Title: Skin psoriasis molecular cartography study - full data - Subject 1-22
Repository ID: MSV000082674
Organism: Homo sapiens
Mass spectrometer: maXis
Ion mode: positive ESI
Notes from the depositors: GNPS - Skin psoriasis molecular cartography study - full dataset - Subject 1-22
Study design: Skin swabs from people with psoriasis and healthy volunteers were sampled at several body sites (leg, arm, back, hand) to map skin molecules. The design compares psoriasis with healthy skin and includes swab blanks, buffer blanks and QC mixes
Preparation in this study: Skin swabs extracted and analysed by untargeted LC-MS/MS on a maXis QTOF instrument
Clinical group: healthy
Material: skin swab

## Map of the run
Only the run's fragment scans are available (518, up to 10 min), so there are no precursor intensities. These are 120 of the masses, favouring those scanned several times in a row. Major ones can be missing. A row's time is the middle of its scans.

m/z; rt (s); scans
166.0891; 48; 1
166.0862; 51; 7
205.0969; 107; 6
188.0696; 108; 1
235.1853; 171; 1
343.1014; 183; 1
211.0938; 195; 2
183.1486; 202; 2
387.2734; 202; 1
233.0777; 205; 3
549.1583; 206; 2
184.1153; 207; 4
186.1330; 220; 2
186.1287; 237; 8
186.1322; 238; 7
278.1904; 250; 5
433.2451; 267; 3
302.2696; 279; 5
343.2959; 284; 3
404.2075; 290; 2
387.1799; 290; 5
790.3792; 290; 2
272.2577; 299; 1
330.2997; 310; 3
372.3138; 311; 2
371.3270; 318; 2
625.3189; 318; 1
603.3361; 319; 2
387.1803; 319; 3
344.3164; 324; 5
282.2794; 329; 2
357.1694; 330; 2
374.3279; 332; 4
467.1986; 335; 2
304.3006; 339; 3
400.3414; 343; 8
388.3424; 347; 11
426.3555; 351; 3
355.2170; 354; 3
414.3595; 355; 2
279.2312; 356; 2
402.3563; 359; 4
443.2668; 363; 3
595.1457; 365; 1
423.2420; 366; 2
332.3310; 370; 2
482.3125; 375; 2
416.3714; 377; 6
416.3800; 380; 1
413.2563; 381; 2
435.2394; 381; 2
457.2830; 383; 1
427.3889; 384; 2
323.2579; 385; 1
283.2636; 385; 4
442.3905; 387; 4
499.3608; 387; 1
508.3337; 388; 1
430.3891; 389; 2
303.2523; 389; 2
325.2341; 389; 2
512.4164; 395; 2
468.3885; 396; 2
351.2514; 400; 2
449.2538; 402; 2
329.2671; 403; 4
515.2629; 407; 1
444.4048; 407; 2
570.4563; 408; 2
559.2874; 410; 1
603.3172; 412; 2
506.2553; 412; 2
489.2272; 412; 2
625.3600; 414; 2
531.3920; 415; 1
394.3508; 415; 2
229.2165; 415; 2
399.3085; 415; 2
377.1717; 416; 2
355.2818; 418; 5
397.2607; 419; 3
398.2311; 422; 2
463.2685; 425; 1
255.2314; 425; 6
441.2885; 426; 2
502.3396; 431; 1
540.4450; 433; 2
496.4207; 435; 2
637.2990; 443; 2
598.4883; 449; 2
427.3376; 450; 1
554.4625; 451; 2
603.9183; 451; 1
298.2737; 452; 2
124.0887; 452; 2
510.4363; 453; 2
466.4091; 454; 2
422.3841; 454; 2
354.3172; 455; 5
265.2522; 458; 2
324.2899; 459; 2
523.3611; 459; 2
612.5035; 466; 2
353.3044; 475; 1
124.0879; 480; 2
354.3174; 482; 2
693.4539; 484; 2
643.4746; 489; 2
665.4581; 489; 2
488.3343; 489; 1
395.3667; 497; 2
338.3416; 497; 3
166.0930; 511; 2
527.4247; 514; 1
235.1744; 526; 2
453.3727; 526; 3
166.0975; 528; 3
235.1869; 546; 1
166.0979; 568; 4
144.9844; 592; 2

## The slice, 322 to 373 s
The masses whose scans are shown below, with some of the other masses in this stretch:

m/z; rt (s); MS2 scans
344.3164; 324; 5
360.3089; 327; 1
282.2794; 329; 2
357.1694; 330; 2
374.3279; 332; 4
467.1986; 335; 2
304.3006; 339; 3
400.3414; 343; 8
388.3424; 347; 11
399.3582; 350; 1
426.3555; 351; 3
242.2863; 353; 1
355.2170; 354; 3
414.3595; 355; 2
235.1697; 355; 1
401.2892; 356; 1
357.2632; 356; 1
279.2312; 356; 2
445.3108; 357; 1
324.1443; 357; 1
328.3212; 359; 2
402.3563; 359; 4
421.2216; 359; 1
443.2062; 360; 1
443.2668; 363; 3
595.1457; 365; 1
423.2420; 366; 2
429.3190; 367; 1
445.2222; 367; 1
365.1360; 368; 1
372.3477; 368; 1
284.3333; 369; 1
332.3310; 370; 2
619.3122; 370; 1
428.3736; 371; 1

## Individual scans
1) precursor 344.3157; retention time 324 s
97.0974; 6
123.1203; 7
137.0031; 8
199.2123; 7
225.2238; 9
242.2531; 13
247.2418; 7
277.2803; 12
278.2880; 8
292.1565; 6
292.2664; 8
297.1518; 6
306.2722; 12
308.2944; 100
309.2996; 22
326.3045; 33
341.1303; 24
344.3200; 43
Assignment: Likely formula C20H41NO3 ([M+H]+, ion C20H42NO3+).
Peak assignments: 247.2418 = C18H31+ | 308.2944 = C20H38NO+ (2 H2O lost) | 326.3045 = C20H40NO2+ (H2O lost)

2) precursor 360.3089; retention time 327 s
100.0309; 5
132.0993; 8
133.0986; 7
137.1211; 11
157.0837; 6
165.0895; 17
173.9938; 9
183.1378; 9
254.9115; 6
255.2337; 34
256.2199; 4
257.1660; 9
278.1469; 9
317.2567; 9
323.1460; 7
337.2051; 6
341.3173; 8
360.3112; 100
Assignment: Ion formula probably C20H42NO4+. A better scan would help confirm this.

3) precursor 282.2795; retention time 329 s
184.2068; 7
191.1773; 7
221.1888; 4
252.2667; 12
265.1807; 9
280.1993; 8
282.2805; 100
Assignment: Ion formula probably C18H36NO+.

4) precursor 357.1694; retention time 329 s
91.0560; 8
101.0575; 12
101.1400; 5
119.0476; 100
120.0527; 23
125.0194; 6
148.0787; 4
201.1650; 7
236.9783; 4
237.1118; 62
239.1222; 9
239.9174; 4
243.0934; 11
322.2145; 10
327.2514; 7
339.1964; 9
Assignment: Ion formula probably C21H25O5+. A better scan would help confirm this. Much of the strong signal is not assigned to this ion.

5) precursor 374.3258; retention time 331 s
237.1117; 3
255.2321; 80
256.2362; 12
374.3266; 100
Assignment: Tentatively bis(2-hydroxyethyl)-methyl-(2-tetradecanoyloxyethyl)azanium, CCCCCCCCCCCCCC(=O)OCC[N+](C)(CCO)CCO or a related isomer (C21H44NO4, [M]+).
Peak assignments: 255.2321 = C16H31O2+ (C5H13NO2 lost) | 374.3266 = C21H44NO4+ (precursor)

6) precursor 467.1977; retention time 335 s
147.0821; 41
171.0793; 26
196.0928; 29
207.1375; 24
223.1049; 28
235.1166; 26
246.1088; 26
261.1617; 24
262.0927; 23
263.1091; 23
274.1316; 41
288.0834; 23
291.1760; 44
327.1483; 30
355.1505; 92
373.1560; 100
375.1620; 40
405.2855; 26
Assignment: [M+H]+ of C25H32ClFO5, probably Clobetasol propionate, CCC(=O)OC1(C(=O)CCl)C(C)CC2C3CCC4=CC(=O)C=CC4(C)C3(F)C(O)CC21C. Likely class: Steroids and steroid derivatives.
Structure candidates for C25H32ClFO5 [M+H]+, most likely first: Clobetasol propionate, CCC(=O)OC1(C(=O)CCl)C(C)CC2C3CCC4=CC(=O)C=CC4(C)C3(F)C(O)CC21C: 0.70 | CCC(=O)OC1(C(=O)CCl)C(C)CC2C3C(F)CC4=CC(=O)C=CC4(C)C3C(O)CC21C: 0.06 | CCC(=O)OC1(C(=O)CCl)C(C)CC2C3CC(F)C4=CC(=O)C=CC4(C)C3C(O)CC21C: 0.05 | CCC(=O)OC1(C(=O)CCl)C(C)CC2C3CC(F)C4=CC(=O)CCC4(C)C34OC4CC21C: 0.05 | not listed: 0.14
Peak assignments: 147.0821 = C7H12FO2+ | 171.0793 = C12H11O+ | 261.1617 = C14H26ClO2+ | 262.0927 = C16H16ClF+• | 263.1091 = C15H16FO3+ | 291.1760 = C18H24FO2+ (C7H9ClO3 lost) | 327.1483 = C21H24ClO+ (C4H9FO4 lost) | 375.1620 = C21H24FO5+ (C4H9Cl lost)

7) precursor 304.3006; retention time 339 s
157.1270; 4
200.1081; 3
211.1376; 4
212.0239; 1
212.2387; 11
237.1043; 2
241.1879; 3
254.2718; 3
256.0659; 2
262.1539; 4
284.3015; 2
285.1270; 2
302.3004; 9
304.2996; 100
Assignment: Ion formula probably C21H38N+.

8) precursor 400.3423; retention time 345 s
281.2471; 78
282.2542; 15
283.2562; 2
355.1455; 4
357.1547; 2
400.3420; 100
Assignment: Likely formula C23H46NO4 ([M]+, ion C23H46NO4+).
Structure candidates for C23H46NO4 [M]+, most likely first: 2-[(3S)-3-acetyloxyhexadecanoyl]oxyethyl-trimethylazanium, CCCCCCCCCCCCCC(CC(=O)OCC[N+](C)(C)C)OC(C)=O: 0.49 | CCCCCCC=CCCCCCCCC(=O)OCC[N+](C)(CCO)CCO: 0.04 | not listed: 0.47
Peak assignments: 281.2471 = C18H33O2+ (C5H13NO2 lost) | 400.3420 = C23H46NO4+ (precursor)

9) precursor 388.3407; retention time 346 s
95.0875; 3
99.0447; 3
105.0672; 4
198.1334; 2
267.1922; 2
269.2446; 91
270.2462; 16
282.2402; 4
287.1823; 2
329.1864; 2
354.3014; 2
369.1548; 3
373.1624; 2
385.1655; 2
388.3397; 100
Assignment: Composition C22H46NO4+; not identified further. A better scan would help confirm this. Much of the strong signal is not assigned to this ion.

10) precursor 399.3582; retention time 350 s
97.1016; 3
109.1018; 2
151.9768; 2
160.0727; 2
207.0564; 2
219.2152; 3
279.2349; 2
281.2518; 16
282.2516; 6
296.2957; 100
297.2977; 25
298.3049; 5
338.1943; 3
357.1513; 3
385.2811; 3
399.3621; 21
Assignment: [M+H]+ of C23H46N2O3; probably pendecamaine, CCCCCCCCCCCCCCCC(=O)NCCC[N+](C)(C)CC(=O)[O-] or a near isomer. A better scan would help confirm this.
Peak assignments: 296.2957 = C19H38NO+ (C4H9NO2 lost) | 399.3621 = C23H47N2O3+ (precursor)

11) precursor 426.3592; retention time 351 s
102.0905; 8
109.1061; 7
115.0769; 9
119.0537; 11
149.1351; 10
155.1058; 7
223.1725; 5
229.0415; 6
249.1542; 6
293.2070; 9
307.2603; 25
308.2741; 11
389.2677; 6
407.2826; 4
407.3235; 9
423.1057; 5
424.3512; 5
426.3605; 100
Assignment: Ion formula probably C25H48NO4+. A better scan would help confirm this.

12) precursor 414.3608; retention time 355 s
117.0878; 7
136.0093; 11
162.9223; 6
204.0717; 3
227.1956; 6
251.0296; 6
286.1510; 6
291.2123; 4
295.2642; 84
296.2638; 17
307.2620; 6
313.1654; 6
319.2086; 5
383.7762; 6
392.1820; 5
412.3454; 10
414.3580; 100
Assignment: Ion formula probably C24H48NO4+. A better scan would help confirm this.
Peak assignments: 295.2642 = C19H35O2+ (C5H13NO2 lost) | 414.3580 = C24H48NO4+ (precursor)

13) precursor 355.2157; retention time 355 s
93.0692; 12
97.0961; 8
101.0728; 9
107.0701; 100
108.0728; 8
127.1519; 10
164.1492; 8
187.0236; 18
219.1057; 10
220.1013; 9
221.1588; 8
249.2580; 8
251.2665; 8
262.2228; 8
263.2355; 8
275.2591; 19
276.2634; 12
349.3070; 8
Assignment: [M+H]+ of C16H34O6S; probably 2-(2-dodecoxyethoxy)ethyl hydrogen sulfate, CCCCCCCCCCCCOCCOCCOS(=O)(=O)O or a near isomer. Likely class: Organic sulfuric acids and derivatives. A better scan would help confirm this.
Peak assignments: 93.0692 = C7H9+ | 107.0701 = C4H11O3+ | 275.2591 = C16H35O3+ (SO3 lost)

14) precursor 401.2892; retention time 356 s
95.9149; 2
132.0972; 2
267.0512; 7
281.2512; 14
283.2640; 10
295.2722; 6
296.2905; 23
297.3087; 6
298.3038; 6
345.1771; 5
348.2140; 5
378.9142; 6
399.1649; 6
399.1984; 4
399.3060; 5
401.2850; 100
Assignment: Ion formula probably C20H42NaO6+. Another ion of the same compound would help confirm this.

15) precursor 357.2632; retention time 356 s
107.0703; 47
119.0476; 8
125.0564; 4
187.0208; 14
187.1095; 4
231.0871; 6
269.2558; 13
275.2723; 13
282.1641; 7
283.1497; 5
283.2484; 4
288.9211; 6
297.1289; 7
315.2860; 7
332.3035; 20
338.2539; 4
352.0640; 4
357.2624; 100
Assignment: Ion formula probably C18H38NaO5+. Another ion of the same compound would help confirm this.

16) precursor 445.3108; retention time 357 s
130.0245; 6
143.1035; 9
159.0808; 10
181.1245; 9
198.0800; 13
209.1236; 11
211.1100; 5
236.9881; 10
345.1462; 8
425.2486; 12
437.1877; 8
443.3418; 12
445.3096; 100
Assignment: Ion formula probably C22H46NaO7+. Another ion of the same compound would help confirm this.

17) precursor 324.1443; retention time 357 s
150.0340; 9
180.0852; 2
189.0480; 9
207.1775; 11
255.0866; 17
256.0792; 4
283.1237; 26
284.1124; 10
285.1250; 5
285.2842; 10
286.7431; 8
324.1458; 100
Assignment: Ion formula probably C17H18N5O2+.

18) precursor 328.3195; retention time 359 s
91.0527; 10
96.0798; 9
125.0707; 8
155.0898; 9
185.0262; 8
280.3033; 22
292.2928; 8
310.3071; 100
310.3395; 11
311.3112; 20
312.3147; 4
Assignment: Composition C20H42NO2+; not identified further. A better scan would help confirm this.

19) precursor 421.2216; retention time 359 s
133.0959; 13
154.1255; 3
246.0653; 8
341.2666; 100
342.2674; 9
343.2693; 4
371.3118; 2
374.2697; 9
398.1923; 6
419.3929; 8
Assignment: Likely formula C18H38O7S ([M+Na]+, ion C18H38NaO7S+). Likely class: Organic sulfuric acids and derivatives. A better scan would help confirm this.
Structure candidates for C18H38O7S [M+Na]+, most likely first: 2-[2-(2-dodecoxyethoxy)ethoxy]ethyl hydrogen sulfate, CCCCCCCCCCCCOCCOCCOCCOS(=O)(=O)O: 0.37 | not listed: 0.63
Peak assignments: 341.2666 = C18H38NaO4+ (SO3 lost)

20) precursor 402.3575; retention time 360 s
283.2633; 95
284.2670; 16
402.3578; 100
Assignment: [M]+ of C23H48NO4; probably 2-hexadecanoyloxyethyl-bis(2-hydroxyethyl)-methylazanium, CCCCCCCCCCCCCCCC(=O)OCC[N+](C)(CCO)CCO or a near isomer.
Peak assignments: 283.2633 = C18H35O2+ (C5H13NO2 lost) | 402.3578 = C23H48NO4+ (precursor)

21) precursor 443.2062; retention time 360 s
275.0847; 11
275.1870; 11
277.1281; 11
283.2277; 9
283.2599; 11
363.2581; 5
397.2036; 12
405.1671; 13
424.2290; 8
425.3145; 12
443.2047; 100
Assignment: Appears at about the same time as scan 19, and together they fit one molecule, C18H38O7S, as [M+Na]+ there and [M+2Na-H]+ here. Going by this scan only: Ion formula probably C25H31O7+.

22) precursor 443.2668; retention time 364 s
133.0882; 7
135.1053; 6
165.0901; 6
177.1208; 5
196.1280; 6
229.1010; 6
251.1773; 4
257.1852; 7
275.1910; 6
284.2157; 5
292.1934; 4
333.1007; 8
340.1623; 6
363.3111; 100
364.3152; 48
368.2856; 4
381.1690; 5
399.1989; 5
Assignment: Tentatively CCCCCCCCCCCCOCCOCCOCCOCCOS(=O)(=O)O or a related isomer (C20H42O8S, [M+H]+). A better scan would help confirm this.
Peak assignments: 165.0901 = C10H13O2+ | 363.3111 = C20H43O5+ (SO3 lost)

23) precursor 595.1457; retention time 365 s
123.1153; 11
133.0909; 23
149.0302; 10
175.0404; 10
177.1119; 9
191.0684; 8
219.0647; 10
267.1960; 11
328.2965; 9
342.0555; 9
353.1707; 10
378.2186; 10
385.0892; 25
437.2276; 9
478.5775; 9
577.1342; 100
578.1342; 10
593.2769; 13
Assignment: Ion formula probably C30H27O13+. A better scan would help confirm this.
Peak assignments: 219.0647 = C12H11O4+ | 385.0892 = C20H17O8+ | 577.1342 = C30H25O12+ (H2O lost)

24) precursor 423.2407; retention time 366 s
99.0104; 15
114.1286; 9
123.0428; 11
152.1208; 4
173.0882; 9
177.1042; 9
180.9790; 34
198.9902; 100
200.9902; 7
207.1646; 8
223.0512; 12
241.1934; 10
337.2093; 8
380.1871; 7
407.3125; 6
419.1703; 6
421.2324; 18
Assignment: Tentatively Docusate, CCCCC(CC)COC(=O)CC(C(=O)OCC(CC)CCCC)S(=O)(=O)O or a related isomer (C20H38O7S, [M+H]+). Likely class: Fatty Acyls.
Structure candidates for C20H38O7S [M+H]+, most likely first: Docusate, CCCCC(CC)COC(=O)CC(C(=O)OCC(CC)CCCC)S(=O)(=O)O: 0.43 | 1,4-dioctoxy-1,4-dioxobutane-2-sulfonic acid, CCCCCCCCOC(=O)CC(C(=O)OCCCCCCCC)S(=O)(=O)O: 0.10 | 1,4-di(octan-3-yloxy)-1,4-dioxobutane-2-sulfonic acid, CCCCCC(CC)OC(=O)CC(C(=O)OC(CC)CCCCC)S(=O)(=O)O: 0.03 | not listed: 0.44
Peak assignments: 123.0428 = C7H7O2+ | 180.9790 = C4H5O6S+ | 198.9902 = C4H7O7S+ | 241.1934 = C18H25+

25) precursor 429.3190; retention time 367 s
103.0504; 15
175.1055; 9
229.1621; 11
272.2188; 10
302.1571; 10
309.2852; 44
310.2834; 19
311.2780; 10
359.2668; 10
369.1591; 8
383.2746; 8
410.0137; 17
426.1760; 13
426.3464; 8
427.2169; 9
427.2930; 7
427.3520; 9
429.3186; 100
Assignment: Composition C22H46NaO6+; not identified further. Another ion of the same compound would help confirm this.

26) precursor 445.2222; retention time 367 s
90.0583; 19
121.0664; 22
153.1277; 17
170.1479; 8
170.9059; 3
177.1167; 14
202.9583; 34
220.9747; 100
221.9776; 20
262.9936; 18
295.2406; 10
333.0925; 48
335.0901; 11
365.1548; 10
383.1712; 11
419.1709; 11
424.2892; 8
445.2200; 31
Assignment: Elutes with scan 24, and together they fit one molecule, C20H38O7S, as [M+H]+ there and [M+Na]+ here. So this ion is probably C20H38NaO7S+.

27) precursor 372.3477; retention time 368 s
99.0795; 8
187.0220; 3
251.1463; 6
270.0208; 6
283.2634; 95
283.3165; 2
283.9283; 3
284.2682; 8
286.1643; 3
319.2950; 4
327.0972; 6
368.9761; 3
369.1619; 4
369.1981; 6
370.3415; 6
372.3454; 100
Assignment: Ion formula probably C22H46NO3+.
Peak assignments: 99.0795 = C6H11O+ | 283.2634 = C18H35O2+ (C4H11NO lost) | 372.3454 = C22H46NO3+ (precursor)

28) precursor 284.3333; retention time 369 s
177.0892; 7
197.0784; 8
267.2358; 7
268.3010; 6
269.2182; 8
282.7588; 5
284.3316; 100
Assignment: Ion formula probably C19H42N+. A better scan would help confirm this.

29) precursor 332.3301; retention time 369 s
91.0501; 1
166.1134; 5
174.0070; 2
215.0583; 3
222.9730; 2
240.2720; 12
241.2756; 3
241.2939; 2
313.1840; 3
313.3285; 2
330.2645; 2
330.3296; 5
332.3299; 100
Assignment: Composition C23H42N+; not identified further.

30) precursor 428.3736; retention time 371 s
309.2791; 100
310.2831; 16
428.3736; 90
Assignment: Tentatively CCCCCCCCC=CCCCCCCCC(=O)OCC[N+](C)(CCO)CCO or a related isomer (C25H50NO4, [M]+).
Peak assignments: 309.2791 = C20H37O2+ (C5H13NO2 lost) | 428.3736 = C25H50NO4+ (precursor)

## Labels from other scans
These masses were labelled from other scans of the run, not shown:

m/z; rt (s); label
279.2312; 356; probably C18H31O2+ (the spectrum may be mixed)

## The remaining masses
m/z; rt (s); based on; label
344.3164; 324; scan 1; probably C20H41NO3 [M+H]+
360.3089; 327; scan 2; tentatively C20H42NO4+
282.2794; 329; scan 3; tentatively C18H36NO+
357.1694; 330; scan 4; tentatively C21H25O5+ (the spectrum may be mixed)
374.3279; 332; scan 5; tentatively bis(2-hydroxyethyl)-methyl-(2-tetradecanoyloxyethyl)azanium or an isomer, C21H44NO4 [M]+, usually a lab contaminant
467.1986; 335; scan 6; likely Clobetasol propionate, C25H32ClFO5 [M+H]+
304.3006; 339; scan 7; tentatively C21H38N+
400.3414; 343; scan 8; probably C23H46NO4 [M]+
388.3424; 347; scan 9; probably C22H46NO4+ (the spectrum may be mixed)
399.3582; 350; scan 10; likely pendecamaine or an isomer, C23H46N2O3 [M+H]+, usually a lab contaminant
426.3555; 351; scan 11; tentatively C25H48NO4+
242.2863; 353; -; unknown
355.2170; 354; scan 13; likely 2-(2-dodecoxyethoxy)ethyl hydrogen sulfate or an isomer, C16H34O6S [M+H]+, usually a lab contaminant
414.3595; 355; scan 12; tentatively C24H48NO4+
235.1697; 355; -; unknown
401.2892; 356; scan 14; tentatively C20H42NaO6+
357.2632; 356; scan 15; tentatively C18H38NaO5+
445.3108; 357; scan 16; tentatively C22H46NaO7+
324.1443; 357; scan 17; tentatively C17H18N5O2+
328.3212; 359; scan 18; probably C20H42NO2+
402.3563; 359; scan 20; likely 2-hexadecanoyloxyethyl-bis(2-hydroxyethyl)-methylazanium or an isomer, C23H48NO4 [M]+, usually a lab contaminant
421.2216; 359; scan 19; probably C18H38O7S [M+Na]+
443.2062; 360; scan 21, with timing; tentatively C25H31O7+, though it may just be [M+2Na-H]+ of the molecule that gives 421.2216 (C18H38O7S)
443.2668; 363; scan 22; tentatively CCCCCCCCCCCCOCCOCCOCCOCCOS(=O)(=O)O or an isomer, C20H42O8S [M+H]+, usually a lab contaminant
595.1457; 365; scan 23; tentatively C30H27O13+
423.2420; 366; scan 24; tentatively Docusate or an isomer, C20H38O7S [M+H]+, usually a lab contaminant
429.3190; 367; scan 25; probably C22H46NaO6+
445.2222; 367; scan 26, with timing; probably [M+Na]+ of the molecule that gives 423.2420 (tentatively Docusate or an isomer), usually a lab contaminant
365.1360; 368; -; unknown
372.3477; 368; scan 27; tentatively C22H46NO3+
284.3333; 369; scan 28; tentatively C19H42N+
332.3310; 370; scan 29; probably C23H42N+
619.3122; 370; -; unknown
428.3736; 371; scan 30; tentatively CCCCCCCCC=CCCCCCCCC(=O)OCC[N+](C)(CCO)CCO or an isomer, C25H50NO4 [M]+, usually a lab contaminant

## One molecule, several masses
- At 366 s, 2 masses probably come from one molecule, tentatively Docusate or an isomer (C20H38O7S), usually a lab contaminant: 423.2420 [M+H]+ and 445.2222 [M+Na]+.